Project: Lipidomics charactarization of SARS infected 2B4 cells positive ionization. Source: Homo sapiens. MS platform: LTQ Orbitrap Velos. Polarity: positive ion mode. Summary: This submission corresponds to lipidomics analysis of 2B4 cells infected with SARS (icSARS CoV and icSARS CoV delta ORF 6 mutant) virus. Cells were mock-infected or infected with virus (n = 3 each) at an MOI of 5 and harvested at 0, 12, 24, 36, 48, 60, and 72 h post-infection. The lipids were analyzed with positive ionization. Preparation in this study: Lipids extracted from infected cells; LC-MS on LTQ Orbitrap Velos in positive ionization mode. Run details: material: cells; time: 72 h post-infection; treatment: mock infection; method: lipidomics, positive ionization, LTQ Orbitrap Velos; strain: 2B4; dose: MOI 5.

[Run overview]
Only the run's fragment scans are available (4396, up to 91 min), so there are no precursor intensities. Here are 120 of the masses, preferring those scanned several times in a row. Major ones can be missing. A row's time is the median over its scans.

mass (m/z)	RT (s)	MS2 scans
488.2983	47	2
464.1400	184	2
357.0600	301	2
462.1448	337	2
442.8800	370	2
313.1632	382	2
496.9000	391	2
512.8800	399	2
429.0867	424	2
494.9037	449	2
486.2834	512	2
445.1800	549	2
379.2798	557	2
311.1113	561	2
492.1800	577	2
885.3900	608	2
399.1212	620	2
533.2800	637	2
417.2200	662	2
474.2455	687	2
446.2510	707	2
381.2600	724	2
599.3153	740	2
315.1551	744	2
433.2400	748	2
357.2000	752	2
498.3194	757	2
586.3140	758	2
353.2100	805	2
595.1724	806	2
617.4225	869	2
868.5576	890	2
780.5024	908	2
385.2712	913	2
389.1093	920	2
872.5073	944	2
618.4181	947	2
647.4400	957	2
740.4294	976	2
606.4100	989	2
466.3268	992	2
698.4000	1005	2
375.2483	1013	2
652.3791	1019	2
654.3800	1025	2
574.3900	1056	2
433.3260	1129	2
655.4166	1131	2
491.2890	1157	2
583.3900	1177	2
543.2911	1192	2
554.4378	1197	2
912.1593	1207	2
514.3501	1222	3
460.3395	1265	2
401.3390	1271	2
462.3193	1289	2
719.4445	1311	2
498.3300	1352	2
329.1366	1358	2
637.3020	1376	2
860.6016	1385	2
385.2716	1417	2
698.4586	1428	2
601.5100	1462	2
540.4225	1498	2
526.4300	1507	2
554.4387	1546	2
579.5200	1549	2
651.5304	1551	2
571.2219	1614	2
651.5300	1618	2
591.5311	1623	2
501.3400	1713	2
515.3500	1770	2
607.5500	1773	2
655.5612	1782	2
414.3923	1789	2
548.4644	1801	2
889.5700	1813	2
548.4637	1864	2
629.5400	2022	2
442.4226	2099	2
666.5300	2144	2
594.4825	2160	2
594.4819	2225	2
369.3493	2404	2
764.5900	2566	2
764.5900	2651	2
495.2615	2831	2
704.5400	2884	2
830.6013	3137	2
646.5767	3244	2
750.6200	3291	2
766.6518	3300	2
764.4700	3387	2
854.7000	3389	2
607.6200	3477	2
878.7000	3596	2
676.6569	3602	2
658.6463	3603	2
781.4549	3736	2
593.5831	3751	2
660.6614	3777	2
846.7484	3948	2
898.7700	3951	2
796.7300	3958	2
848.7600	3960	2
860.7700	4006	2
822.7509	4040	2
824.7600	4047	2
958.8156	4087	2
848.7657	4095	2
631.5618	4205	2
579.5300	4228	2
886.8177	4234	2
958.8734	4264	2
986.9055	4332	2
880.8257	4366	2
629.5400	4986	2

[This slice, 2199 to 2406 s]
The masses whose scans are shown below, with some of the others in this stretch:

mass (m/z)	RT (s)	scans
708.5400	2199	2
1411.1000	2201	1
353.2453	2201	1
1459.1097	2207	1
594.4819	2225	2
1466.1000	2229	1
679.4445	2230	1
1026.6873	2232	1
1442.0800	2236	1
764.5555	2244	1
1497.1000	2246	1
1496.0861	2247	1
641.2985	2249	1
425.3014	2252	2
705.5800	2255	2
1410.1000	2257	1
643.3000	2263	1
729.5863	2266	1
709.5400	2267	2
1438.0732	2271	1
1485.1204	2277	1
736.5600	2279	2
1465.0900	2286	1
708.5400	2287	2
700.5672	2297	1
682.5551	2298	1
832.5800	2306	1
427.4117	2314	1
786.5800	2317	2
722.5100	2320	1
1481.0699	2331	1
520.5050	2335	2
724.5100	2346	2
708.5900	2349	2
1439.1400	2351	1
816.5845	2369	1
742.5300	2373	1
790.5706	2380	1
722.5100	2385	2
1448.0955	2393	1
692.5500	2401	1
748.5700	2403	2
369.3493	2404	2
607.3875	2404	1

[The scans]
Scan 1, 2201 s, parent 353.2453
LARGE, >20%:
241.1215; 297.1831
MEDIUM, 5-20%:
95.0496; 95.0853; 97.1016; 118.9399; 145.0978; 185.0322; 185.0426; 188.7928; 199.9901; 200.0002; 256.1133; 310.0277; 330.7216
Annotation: Best ion formula, uncertain: C24H33O2+. (p = 0.85).
Peaks: 95.0496 = C6H7O+; 95.0853 = C7H11+; 97.1016 = C7H13+; 241.1215 = C16H17O2+; 297.1831 = C20H25O2+ (C4H8 lost)

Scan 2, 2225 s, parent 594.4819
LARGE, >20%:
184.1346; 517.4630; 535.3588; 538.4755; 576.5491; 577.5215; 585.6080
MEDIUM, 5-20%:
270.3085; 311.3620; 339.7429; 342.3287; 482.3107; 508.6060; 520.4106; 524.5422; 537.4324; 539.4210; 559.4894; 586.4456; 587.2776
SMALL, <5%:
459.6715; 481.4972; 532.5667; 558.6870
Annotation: Ion formula C32H69NO6P+; adduct and structure open. This scan alone may not settle the call. Some main peaks are unassigned, so the spectrum may be mixed.

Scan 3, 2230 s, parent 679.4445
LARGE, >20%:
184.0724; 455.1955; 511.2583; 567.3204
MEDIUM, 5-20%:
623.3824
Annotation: Likely formula C42H63O5P ([M+H]+, ion C42H64O5P+). (p = 0.81).
Peaks: 455.1955 = C26H32O5P+; 511.2583 = C30H40O5P+; 567.3204 = C34H48O5P+; 623.3824 = C38H56O5P+ (C4H8 lost)

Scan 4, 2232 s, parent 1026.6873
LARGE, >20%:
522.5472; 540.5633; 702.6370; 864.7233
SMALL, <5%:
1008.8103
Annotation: Best ion formula, uncertain: C52H100NO18+. This scan alone may not settle the call. Some main peaks are unassigned, so the spectrum may be mixed.

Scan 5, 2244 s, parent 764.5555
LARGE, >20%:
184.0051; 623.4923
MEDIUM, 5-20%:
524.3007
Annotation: Best ion formula, uncertain: C44H79NO7P+. This scan alone may not settle the call. Some main peaks are unassigned, so the spectrum may be mixed.

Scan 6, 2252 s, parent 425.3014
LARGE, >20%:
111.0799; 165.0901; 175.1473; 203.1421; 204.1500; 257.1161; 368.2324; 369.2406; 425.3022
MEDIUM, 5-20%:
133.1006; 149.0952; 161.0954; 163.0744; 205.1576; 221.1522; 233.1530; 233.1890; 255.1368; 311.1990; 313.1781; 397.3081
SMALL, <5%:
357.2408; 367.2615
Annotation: Neutral losses: CO to 397.3081, C4H8 to 369.2406. Candidate ion formulas, none certain: C28H41O3+, score 0.88. Assuming C28H41O3+: assigned product ions: 397.3081 C27H41O2+, 369.2406 C24H33O3+, 367.2615 C25H35O2+, 357.2408 C23H33O3+, 313.1781 C20H25O3+, 311.1990 C21H27O2+, 257.1161 C16H17O3+, 255.1368 C17H19O2+, 233.1890 C16H25O+, 233.1530 C15H21O2+, 221.1522 C14H21O2+, 205.1576 C14H21O+, 203.1421 C14H19O+, 175.1473 C13H19+, 165.0901 C10H13O2+, 163.0744 C10H11O2+, 161.0954 C11H13O+, 149.0952 C10H13O+, 133.1006 C10H13+, 111.0799 C7H11O+. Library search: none.

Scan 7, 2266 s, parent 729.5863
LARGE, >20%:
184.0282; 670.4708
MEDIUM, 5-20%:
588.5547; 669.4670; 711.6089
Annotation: Likely formula C41H81N2O6P ([M+H]+, ion C41H82N2O6P+). This scan alone may not settle the call. (p = 0.80).
Peaks: 184.0282 = C8H9O3P+•

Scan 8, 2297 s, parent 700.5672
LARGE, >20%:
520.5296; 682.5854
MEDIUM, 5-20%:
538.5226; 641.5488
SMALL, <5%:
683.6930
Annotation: Best ion formula, uncertain: C40H78NO8+. Some main peaks are unassigned, so the spectrum may be mixed.

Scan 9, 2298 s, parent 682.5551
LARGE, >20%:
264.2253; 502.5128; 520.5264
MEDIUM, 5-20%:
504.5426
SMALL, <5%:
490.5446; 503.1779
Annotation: Reads as inorganic or metal-containing ion. (p = 0.80)

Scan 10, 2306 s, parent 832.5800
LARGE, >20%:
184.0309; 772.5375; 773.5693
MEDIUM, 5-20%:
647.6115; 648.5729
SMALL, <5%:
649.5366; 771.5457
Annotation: Tentatively the lipid PC 40:7 (C48H82NO8P, [M+H]+). (p = 0.50).
Peaks: 647.6115 = C46H79O+; 772.5375 = C46H77O7P+•; 773.5693 = C46H80NO6P+•

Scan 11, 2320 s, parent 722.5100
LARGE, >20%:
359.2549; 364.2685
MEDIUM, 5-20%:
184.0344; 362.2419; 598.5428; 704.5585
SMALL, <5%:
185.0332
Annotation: Best ion formula, uncertain: C41H73NO7P+.

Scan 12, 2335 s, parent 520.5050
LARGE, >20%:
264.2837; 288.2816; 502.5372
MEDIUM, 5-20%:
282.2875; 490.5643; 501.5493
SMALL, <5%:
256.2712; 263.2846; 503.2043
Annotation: Ion formula C34H66NO2+; adduct and structure open. This scan alone may not settle the call.

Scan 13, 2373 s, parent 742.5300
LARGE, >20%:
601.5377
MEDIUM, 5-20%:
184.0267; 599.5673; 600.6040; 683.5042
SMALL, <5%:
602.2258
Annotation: Best ion formula, uncertain: C39H78NNaO8P+. This scan alone may not settle the call.

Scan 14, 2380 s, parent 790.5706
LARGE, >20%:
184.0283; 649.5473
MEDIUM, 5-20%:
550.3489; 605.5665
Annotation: Best ion formula, uncertain: C46H81NO7P+. This scan alone may not settle the call. (p = 0.73).
Peaks: 184.0283 = C8H9O3P+•

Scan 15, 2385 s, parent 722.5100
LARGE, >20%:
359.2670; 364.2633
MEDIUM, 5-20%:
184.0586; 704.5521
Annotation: Likely formula C41H72NO7P ([M+H]+, ion C41H73NO7P+). (p = 0.76). Likely class: Glycerophospholipids. This scan alone may not settle the call.
Peaks: 184.0586 = C8H10NO4+; 364.2633 = C25H34NO+

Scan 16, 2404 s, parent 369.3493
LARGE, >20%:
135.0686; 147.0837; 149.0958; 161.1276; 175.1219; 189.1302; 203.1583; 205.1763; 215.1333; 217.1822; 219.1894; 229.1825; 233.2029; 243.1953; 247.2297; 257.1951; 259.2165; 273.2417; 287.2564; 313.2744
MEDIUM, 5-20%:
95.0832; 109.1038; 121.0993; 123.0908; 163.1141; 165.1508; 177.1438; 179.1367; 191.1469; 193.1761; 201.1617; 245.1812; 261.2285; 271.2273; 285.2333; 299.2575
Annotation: Best ion formula, uncertain: C27H45+. This scan alone may not settle the call. Some main peaks are unassigned, so the spectrum may be mixed.

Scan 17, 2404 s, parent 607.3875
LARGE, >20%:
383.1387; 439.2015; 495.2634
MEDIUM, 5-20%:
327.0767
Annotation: Likely formula C38H55O4P ([M+H]+, ion C38H56O4P+). (p = 0.88). Likely class: Organic phosphoric acids and derivatives.
Candidates for C38H55O4P [M+H]+, with the chance of each: CC(C)(C)c1ccc(OP(=O)(Oc2ccc(C(C)(C)C)cc2C(C)(C)C)Oc2ccc(C(C)(C)C)cc2C(C)(C)C)cc1 (in silico): 0.16; (2-tert-butylphenyl) bis(2,4-ditert-butylphenyl) phosphate, CC(C)(C)c1ccc(OP(=O)(Oc2ccccc2C(C)(C)C)Oc2ccc(C(C)(C)C)cc2C(C)(C)C)c(C(C)(C)C)c1: 0.04; not listed: 0.80
Peaks: 327.0767 = C18H16O4P+; 383.1387 = C22H24O4P+; 439.2015 = C26H32O4P+; 495.2634 = C30H40O4P+

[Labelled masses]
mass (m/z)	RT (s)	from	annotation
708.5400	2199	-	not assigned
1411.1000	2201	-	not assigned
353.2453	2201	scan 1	tentatively C24H33O2+
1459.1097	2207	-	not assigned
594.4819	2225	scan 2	probably C32H69NO6P+ (the spectrum may be mixed)
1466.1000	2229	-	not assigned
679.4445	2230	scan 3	probably C42H63O5P [M+H]+
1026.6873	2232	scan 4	tentatively C52H100NO18+ (the spectrum may be mixed)
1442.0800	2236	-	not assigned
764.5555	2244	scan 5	tentatively C44H79NO7P+ (the spectrum may be mixed)
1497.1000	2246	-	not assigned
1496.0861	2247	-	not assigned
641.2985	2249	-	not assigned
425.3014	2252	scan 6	not assigned
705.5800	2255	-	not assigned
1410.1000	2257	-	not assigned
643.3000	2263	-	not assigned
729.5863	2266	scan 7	probably C41H81N2O6P [M+H]+
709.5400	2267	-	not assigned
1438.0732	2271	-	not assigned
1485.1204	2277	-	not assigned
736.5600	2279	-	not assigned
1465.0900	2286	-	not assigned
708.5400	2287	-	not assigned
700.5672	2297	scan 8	tentatively C40H78NO8+ (the spectrum may be mixed)
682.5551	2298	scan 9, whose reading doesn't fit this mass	not assigned
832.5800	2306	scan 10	tentatively PC 40:7, C48H82NO8P [M+H]+
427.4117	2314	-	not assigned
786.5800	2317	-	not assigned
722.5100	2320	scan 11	tentatively C41H73NO7P+
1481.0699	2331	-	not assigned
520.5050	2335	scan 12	probably C34H66NO2+
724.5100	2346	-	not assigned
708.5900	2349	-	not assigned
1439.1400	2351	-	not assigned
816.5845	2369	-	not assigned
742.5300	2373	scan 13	tentatively C39H78NNaO8P+
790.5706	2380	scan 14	tentatively C46H81NO7P+
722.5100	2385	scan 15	probably C41H72NO7P [M+H]+
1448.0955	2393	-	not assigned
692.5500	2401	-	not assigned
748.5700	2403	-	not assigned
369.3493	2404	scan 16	tentatively C27H45+ (the spectrum may be mixed)
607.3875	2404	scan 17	probably C38H55O4P [M+H]+